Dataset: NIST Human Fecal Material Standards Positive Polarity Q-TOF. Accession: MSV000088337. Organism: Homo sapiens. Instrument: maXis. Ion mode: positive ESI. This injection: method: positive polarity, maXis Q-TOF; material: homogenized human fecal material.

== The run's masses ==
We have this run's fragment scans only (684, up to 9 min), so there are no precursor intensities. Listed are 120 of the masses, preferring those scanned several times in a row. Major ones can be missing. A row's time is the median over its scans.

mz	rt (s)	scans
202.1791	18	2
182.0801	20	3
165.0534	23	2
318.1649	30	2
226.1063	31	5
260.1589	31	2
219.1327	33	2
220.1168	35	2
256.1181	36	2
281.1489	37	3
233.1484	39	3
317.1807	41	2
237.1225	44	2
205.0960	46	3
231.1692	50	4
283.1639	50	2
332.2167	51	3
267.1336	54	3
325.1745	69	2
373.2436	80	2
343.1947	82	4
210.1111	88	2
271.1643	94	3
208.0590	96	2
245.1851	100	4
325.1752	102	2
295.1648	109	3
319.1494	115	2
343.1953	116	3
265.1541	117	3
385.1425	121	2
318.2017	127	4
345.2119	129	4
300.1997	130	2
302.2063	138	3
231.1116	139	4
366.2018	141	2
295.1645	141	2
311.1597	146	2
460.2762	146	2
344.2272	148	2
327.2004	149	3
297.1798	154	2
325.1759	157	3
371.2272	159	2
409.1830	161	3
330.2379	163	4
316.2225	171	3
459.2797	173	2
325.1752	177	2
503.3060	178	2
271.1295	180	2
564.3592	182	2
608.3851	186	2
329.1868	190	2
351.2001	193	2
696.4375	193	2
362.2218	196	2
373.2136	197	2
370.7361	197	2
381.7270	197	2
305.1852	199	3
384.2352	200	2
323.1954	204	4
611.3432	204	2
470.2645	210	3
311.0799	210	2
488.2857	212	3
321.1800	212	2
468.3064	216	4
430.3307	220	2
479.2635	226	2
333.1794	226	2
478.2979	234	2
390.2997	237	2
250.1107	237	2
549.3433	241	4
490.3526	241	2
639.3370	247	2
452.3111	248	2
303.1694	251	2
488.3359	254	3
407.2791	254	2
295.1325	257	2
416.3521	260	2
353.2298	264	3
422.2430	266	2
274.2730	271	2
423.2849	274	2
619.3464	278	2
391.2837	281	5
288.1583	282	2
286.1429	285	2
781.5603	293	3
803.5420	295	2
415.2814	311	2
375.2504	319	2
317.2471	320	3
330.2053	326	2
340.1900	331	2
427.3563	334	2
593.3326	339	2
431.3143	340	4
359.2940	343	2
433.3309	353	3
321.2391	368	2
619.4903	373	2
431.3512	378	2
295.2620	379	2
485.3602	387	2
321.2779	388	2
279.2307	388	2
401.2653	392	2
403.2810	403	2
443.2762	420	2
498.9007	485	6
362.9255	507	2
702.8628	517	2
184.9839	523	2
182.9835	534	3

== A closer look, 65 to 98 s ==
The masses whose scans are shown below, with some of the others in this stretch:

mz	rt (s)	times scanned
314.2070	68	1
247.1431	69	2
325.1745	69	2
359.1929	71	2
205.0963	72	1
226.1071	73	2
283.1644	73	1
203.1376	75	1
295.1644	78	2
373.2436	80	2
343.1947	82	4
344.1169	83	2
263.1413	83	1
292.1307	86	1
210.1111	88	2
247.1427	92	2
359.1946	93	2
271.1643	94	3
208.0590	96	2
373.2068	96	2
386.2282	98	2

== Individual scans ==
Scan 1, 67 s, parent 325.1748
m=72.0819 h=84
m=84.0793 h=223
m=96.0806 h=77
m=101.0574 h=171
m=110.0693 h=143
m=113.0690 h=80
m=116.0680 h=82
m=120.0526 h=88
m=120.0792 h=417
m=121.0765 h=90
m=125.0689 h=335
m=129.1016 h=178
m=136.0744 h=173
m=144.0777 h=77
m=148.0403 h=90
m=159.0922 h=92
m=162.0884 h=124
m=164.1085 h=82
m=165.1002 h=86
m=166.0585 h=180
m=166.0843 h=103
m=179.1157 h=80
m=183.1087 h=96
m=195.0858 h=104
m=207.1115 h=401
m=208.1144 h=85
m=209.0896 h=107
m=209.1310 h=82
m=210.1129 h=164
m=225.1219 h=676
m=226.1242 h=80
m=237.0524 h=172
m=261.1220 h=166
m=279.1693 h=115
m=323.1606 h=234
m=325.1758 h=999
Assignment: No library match. Tentative formulas, best first: C16H25N2O5+ 0.86. If right, neutral C16H24N2O5, [M+H]+. Assuming C16H25N2O5+: fragments: 279.1693 C15H23N2O3+, 261.1220 C14H17N2O3+, 225.1219 C11H17N2O3+, 209.0896 C10H13N2O3+, 207.1115 C11H15N2O2+, 179.1157 C10H15N2O+, 166.0843 C9H12NO2+, 165.1002 C9H13N2O+, 162.0884 C10H12NO+, 136.0744 C8H10NO+, 129.1016 C6H13N2O+, 125.0689 C6H9N2O+, 120.0792 C8H10N+, 116.0680 C5H10NO2+, 113.0690 C5H9N2O+, 101.0574 C5H9O2+, 96.0806 C6H10N+, 84.0793 C5H10N+. Losses from the precursor: C6H10O4 to 179.1157.

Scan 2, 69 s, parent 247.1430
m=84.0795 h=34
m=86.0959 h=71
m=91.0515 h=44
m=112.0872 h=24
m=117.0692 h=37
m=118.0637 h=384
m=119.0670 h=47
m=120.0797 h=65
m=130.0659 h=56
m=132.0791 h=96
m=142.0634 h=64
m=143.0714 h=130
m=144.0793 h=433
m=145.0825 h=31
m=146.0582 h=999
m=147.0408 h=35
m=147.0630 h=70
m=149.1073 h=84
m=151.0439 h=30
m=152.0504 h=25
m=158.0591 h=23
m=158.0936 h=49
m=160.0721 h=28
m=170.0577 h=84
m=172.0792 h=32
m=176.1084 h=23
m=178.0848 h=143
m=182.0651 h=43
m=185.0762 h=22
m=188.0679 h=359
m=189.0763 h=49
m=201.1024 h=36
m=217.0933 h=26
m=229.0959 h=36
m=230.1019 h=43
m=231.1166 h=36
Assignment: Composition C14H19N2O2+; not identified further. Likely class: Carboxylic acids and derivatives.
Assigned peaks: m/z 188.0679 C11H10NO2+; m/z 178.0848 C10H12NO2+; m/z 170.0577 C11H8NO+; m/z 158.0936 C11H12N+; m/z 146.0582 C9H8NO+; m/z 144.0793 C10H10N+; m/z 142.0634 C10H8N+; m/z 132.0791 C9H10N+; m/z 120.0797 C8H10N+; m/z 118.0637 C8H8N+; m/z 86.0959 C5H12N+

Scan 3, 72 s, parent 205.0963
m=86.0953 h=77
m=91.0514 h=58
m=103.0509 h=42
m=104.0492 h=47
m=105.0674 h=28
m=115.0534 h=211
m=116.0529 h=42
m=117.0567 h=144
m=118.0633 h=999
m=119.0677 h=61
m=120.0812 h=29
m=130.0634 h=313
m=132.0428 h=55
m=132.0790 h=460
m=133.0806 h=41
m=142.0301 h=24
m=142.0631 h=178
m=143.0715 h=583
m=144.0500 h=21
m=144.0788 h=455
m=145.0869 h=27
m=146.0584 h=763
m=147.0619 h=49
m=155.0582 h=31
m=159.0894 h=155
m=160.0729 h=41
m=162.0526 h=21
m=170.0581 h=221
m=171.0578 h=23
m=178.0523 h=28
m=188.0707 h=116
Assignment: Neutral formula C11H12N2O2 ([M+H]+); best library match Tryptophan, SMILES NC(Cc1c[nH]c2ccccc12)C(=O)O.
Assigned peaks: m/z 170.0581 C11H8NO+; m/z 159.0894 C10H11N2+ tryptophan immonium; m/z 146.0584 C9H8NO+; m/z 144.0788 C10H10N+; m/z 142.0631 C10H8N+; m/z 132.0790 C9H10N+ (*Cc1c[nH]c2ccccc12); m/z 130.0634 C9H8N+ indolylmethyl (quinolinium); m/z 118.0633 C8H8N+ (*c1c[nH]c2ccccc12); m/z 115.0534 C9H7+

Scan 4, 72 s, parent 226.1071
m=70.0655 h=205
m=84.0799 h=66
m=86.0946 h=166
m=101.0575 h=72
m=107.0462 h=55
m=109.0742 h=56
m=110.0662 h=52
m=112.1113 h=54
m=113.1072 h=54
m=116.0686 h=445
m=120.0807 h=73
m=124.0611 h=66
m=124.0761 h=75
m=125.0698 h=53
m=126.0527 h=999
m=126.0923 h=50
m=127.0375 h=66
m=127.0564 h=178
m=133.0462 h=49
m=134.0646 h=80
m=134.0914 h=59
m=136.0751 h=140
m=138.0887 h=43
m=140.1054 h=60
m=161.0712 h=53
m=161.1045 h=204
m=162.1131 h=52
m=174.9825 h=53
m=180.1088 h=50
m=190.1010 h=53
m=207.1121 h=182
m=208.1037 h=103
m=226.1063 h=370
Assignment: C11H16NO4+; most likely C11H15NO4 as [M+H]+. No structure assigned.
Assigned peaks: m/z 226.1063 C11H16NO4+ (precursor); m/z 140.1054 C8H14NO+; m/z 138.0887 C8H12NO+; m/z 136.0751 C8H10NO+; m/z 127.0375 C6H7O3+; m/z 126.0527 C6H8NO2+; m/z 120.0807 C8H10N+; m/z 116.0686 C5H10NO2+; m/z 112.1113 C7H14N+; m/z 101.0575 C5H9O2+; m/z 86.0946 C5H12N+; m/z 84.0799 C5H10N+; m/z 70.0655 C4H8N+

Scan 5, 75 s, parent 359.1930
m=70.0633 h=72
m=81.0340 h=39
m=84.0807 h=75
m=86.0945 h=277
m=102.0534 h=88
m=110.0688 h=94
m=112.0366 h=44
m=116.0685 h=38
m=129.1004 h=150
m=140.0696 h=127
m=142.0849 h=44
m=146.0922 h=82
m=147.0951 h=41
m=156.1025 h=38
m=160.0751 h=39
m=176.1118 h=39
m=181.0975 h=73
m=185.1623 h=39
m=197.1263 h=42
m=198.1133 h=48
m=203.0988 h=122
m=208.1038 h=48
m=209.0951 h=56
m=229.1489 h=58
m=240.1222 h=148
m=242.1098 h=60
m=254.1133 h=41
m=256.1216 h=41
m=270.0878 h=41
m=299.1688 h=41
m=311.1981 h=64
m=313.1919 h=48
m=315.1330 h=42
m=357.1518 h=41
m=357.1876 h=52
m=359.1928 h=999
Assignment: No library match. No confident formula. Losses from the precursor: C2H4O2 to 299.1688. Fragments with one fitting formula: 116.0685 C5H10NO2+, 102.0534 C4H8NO2+, 86.0945 C5H12N+, 84.0807 C5H10N+, 70.0633 C4H8N+.

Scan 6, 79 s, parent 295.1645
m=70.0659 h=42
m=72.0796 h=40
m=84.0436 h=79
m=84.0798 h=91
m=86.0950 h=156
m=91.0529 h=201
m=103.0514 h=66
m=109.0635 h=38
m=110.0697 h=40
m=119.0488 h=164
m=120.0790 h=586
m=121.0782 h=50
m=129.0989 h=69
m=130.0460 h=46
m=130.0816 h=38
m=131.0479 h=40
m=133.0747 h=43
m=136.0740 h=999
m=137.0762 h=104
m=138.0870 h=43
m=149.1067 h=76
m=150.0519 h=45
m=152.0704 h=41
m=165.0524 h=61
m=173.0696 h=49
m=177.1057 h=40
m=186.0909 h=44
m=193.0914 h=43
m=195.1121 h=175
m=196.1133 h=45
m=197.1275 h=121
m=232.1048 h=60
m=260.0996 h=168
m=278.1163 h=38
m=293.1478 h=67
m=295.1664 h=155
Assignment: [M+H]+ of C15H22N2O4; probably H-Tyr-Leu-OH, CC(C)CC(NC(=O)C(N)Cc1ccc(O)cc1)C(=O)O or a near isomer. Likely class: Carboxylic acids and derivatives.
Assigned peaks: m/z 197.1275 C10H17N2O2+; m/z 195.1121 C10H15N2O2+; m/z 186.0909 C12H12NO+; m/z 165.0524 C9H9O3+; m/z 149.1067 C9H13N2+; m/z 136.0740 C8H10NO+; m/z 133.0747 C8H9N2+; m/z 131.0479 C9H7O+; m/z 120.0790 C8H10N+; m/z 119.0488 C8H7O+; m/z 91.0529 C7H7+; m/z 86.0950 C5H12N+; m/z 84.0798 C5H10N+; m/z 84.0436 C4H6NO+; m/z 72.0796 C4H10N+

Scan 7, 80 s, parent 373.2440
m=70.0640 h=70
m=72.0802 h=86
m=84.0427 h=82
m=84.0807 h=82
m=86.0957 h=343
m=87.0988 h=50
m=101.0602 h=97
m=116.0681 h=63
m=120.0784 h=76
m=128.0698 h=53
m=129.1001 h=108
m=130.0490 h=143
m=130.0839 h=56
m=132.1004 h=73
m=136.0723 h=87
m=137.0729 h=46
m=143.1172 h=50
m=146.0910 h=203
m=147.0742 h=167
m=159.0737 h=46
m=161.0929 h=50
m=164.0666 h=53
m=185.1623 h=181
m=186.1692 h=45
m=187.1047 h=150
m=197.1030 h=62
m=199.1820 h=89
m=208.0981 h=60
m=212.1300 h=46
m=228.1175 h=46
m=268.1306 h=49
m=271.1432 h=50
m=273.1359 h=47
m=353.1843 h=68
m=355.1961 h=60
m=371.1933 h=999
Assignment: Tentative composition C17H33N4O5+.
Assigned peaks: m/z 187.1047 C8H15N2O3+; m/z 185.1623 C10H21N2O+; m/z 159.0737 C6H11N2O3+; m/z 147.0742 C5H11N2O3+; m/z 146.0910 C5H12N3O2+; m/z 143.1172 C7H15N2O+; m/z 132.1004 C6H14NO2+; m/z 130.0839 C6H12NO2+; m/z 130.0490 C5H8NO3+; m/z 129.1001 C6H13N2O+; m/z 128.0698 C6H10NO2+; m/z 120.0784 C8H10N+; m/z 86.0957 C5H12N+; m/z 84.0807 C5H10N+; m/z 84.0427 C4H6NO+; m/z 72.0802 C4H10N+; m/z 70.0640 C4H8N+

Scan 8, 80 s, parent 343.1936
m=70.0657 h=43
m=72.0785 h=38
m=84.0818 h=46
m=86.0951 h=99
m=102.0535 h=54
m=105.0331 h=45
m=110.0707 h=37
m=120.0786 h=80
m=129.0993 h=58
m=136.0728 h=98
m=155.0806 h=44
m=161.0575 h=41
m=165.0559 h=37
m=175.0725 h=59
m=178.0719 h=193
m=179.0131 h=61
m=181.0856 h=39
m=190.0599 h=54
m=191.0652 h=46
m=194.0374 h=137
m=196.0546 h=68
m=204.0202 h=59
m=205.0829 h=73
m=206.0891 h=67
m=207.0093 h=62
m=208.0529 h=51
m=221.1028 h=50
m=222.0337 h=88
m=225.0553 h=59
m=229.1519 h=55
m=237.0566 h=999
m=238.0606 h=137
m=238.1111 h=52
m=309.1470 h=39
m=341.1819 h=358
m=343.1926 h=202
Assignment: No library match. No confident formula. Fragments with one fitting formula: 102.0535 C4H8NO2+, 86.0951 C5H12N+.

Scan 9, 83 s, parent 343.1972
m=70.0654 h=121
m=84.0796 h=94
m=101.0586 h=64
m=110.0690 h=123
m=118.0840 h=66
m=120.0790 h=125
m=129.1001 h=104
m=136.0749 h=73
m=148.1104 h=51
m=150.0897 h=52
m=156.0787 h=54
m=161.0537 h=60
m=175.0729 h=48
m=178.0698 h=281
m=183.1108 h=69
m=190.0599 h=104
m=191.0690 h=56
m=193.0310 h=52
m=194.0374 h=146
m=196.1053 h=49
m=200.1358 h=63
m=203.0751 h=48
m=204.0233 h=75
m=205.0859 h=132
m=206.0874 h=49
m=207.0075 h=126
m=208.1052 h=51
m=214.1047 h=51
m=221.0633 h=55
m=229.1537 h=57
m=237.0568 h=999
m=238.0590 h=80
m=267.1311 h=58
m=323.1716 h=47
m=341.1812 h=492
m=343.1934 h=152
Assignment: Tentative composition C15H27N4O5+. The call may need more than this one scan.

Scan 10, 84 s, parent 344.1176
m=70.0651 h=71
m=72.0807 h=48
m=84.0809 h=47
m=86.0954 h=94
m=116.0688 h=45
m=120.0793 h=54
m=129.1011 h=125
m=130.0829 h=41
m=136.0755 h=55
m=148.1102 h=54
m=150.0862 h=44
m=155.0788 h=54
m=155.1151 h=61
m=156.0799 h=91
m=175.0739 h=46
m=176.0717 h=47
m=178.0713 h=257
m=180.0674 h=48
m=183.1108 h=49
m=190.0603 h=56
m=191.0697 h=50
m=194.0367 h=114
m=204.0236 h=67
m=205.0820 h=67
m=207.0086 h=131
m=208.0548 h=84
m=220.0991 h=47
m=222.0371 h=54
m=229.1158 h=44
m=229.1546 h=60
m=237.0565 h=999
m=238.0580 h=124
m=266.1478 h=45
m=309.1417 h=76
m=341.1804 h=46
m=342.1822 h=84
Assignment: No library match. No confident formula. Fragments with one fitting formula: 156.0799 C11H10N+, 148.1102 C10H14N+, 136.0755 C8H10NO+, 120.0793 C8H10N+, 86.0954 C5H12N+, 70.0651 C4H8N+.

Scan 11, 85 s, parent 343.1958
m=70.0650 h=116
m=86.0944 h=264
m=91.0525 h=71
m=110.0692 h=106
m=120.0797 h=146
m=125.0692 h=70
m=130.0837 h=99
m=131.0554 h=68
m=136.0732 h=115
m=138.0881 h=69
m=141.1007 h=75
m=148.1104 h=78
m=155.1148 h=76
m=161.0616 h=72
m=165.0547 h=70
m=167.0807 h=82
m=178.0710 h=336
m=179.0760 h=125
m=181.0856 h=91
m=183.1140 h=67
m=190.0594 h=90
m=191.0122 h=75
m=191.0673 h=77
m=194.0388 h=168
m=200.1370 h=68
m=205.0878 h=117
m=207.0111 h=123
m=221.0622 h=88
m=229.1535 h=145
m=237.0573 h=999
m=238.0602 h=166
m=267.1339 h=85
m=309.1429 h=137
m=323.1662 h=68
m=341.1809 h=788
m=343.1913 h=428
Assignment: Tentative composition C15H27N4O5+. A better scan would help confirm this.

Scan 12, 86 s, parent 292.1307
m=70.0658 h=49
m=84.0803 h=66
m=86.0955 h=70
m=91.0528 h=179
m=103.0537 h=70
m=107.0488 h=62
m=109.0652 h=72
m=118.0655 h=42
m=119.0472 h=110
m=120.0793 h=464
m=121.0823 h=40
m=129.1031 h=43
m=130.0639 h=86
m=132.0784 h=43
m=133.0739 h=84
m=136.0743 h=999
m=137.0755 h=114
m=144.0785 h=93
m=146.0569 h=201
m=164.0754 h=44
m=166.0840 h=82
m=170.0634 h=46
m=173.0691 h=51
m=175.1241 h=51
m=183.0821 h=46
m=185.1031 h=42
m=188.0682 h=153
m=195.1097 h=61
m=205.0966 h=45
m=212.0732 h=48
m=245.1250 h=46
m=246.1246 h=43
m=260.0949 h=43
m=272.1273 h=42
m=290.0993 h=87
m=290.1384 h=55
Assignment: Composition C14H18N3O4+; not identified further. Likely class: Carboxylic acids and derivatives.
Assigned peaks: m/z 205.0966 C11H13N2O2+; m/z 195.1097 C10H15N2O2+; m/z 188.0682 C11H10NO2+; m/z 173.0691 C10H9N2O+; m/z 166.0840 C9H12NO2+; m/z 144.0785 C10H10N+; m/z 136.0743 C8H10NO+; m/z 133.0739 C8H9N2+; m/z 132.0784 C9H10N+; m/z 130.0639 C9H8N+; m/z 120.0793 C8H10N+; m/z 119.0472 C8H7O+; m/z 107.0488 C7H7O+; m/z 103.0537 C8H7+; m/z 91.0528 C7H7+; m/z 86.0955 C5H12N+; m/z 84.0803 C5H10N+

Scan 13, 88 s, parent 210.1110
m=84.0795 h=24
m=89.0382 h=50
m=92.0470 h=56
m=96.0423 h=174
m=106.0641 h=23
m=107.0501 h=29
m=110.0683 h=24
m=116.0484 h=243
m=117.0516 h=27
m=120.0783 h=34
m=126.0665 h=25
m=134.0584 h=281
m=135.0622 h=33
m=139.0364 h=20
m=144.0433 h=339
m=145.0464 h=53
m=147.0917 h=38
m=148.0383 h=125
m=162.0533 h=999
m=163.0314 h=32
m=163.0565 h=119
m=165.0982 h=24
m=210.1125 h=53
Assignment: Composition C11H16NO3+; not identified further.
Assigned peaks: m/z 210.1125 C11H16NO3+ (precursor); m/z 162.0533 C9H8NO2+; m/z 148.0383 C8H6NO2+; m/z 144.0433 C9H6NO+; m/z 134.0584 C8H8NO+; m/z 116.0484 C8H6N+; m/z 96.0423 C5H6NO+; m/z 89.0382 C7H5+

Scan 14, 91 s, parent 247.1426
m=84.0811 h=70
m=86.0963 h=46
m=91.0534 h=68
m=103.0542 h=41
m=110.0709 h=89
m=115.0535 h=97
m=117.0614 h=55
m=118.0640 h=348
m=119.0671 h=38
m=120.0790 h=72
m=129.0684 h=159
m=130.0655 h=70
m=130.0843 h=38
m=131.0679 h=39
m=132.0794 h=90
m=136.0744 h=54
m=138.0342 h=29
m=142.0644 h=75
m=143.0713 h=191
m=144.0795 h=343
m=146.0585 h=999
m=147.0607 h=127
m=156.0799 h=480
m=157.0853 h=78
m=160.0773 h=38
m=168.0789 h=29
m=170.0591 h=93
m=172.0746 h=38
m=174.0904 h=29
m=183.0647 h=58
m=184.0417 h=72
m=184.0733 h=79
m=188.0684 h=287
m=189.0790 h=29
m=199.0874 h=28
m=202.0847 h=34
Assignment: Composition C14H19N2O2+; not identified further.
Assigned peaks: m/z 188.0684 C11H10NO2+; m/z 170.0591 C11H8NO+; m/z 156.0799 C11H10N+; m/z 146.0585 C9H8NO+; m/z 144.0795 C10H10N+; m/z 142.0644 C10H8N+; m/z 136.0744 C8H10NO+; m/z 132.0794 C9H10N+; m/z 129.0684 C10H9+; m/z 120.0790 C8H10N+; m/z 118.0640 C8H8N+; m/z 115.0535 C9H7+; m/z 103.0542 C8H7+; m/z 91.0534 C7H7+; m/z 86.0963 C5H12N+; m/z 84.0811 C5H10N+

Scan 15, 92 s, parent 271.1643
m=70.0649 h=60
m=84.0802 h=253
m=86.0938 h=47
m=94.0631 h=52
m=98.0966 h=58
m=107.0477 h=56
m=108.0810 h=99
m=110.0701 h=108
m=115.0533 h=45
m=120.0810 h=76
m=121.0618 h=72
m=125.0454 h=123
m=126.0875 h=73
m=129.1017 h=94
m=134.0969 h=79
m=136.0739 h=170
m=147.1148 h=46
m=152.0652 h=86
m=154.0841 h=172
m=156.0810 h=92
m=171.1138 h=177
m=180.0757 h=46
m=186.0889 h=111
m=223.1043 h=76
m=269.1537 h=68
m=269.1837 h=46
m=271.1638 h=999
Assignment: Tentative composition C13H23N2O4+. A better scan would help confirm this.
Assigned peaks: m/z 271.1638 C13H23N2O4+ (precursor); m/z 223.1043 C11H15N2O3+; m/z 186.0889 C12H12NO+; m/z 154.0841 C8H12NO2+; m/z 147.1148 C11H15+; m/z 136.0739 C8H10NO+; m/z 129.1017 C6H13N2O+; m/z 115.0533 C9H7+; m/z 107.0477 C7H7O+; m/z 98.0966 C6H12N+; m/z 94.0631 C6H8N+; m/z 84.0802 C5H10N+; m/z 70.0649 C4H8N+

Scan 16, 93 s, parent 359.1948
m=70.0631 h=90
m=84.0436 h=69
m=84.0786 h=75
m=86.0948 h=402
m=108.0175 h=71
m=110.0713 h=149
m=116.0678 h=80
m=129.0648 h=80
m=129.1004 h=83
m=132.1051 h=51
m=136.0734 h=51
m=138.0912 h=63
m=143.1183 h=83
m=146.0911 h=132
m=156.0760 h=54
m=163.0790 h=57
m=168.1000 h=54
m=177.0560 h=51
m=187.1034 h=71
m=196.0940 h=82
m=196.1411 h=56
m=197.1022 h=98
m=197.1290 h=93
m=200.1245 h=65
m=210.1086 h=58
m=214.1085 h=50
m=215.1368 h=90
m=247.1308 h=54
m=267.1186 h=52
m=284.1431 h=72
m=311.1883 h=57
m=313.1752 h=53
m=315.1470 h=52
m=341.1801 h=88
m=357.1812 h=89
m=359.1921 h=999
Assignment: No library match. No confident formula. Losses from the precursor: H2O to 341.1801, CH4S to 311.1883. Fragments with one fitting formula: 138.0912 C8H12NO+, 86.0948 C5H12N+, 84.0786 C5H10N+, 84.0436 C4H6NO+, 70.0631 C4H8N+.

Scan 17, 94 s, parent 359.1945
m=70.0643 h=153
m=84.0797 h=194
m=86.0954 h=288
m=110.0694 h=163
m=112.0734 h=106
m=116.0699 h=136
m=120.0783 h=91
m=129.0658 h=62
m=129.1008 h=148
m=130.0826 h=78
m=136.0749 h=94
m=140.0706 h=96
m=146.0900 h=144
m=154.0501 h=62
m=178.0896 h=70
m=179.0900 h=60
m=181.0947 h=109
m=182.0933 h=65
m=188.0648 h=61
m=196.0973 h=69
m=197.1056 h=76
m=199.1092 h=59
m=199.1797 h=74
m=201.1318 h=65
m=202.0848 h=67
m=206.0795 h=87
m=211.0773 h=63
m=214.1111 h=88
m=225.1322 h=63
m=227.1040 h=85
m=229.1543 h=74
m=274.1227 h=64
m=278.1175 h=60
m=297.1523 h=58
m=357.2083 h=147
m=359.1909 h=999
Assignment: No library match. No confident formula. Fragments with one fitting formula: 146.0900 C5H12N3O2+, 116.0699 C5H10NO2+, 86.0954 C5H12N+, 84.0797 C5H10N+, 70.0643 C4H8N+.

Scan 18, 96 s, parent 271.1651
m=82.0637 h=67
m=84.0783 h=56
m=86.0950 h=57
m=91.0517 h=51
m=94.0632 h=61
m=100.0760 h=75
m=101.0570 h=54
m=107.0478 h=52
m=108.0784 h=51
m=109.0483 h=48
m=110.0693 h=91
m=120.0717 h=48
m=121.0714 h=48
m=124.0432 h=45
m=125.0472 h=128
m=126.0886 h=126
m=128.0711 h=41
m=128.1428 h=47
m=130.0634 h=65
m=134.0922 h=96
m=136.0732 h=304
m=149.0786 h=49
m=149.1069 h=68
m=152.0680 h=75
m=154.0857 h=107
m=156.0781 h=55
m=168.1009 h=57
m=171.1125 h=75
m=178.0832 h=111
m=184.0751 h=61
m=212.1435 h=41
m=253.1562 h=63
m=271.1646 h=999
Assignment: C13H23N2O4+; most likely C13H22N2O4 as [M+H]+. No structure assigned. A better scan would help confirm this.
Assigned peaks: m/z 271.1646 C13H23N2O4+ (precursor); m/z 178.0832 C10H12NO2+; m/z 168.1009 C9H14NO2+; m/z 156.0781 C11H10N+; m/z 154.0857 C8H12NO2+; m/z 152.0680 C8H10NO2+; m/z 149.1069 C9H13N2+; m/z 149.0786 C6H13O4+; m/z 136.0732 C8H10NO+; m/z 130.0634 C9H8N+; m/z 128.1428 C8H18N+; m/z 109.0483 C3H9O4+; m/z 108.0784 C7H10N+; m/z 107.0478 C7H7O+; m/z 100.0760 C5H10NO+; m/z 94.0632 C6H8N+; m/z 86.0950 C5H12N+; m/z 82.0637 C5H8N+

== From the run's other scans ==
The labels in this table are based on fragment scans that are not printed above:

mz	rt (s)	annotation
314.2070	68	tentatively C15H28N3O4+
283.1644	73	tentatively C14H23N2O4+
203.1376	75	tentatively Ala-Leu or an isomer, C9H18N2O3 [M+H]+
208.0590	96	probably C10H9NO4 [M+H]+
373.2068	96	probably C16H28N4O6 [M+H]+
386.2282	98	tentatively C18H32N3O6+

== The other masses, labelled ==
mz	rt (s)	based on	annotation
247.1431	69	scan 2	C14H19N2O2+
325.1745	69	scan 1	unlabelled
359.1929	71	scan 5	unlabelled
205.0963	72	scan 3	putatively Tryptophan, C11H12N2O2 [M+H]+
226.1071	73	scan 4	probably C11H15NO4 [M+H]+
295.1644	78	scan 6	likely H-Tyr-Leu-OH or an isomer, C15H22N2O4 [M+H]+
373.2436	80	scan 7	tentatively C17H33N4O5+
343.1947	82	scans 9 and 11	tentatively C15H27N4O5+
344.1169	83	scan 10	unlabelled
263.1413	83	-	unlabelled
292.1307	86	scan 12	C14H18N3O4+
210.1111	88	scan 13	C11H16NO3+
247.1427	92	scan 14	C14H19N2O2+
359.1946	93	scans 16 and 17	unlabelled
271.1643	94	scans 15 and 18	probably C13H22N2O4 [M+H]+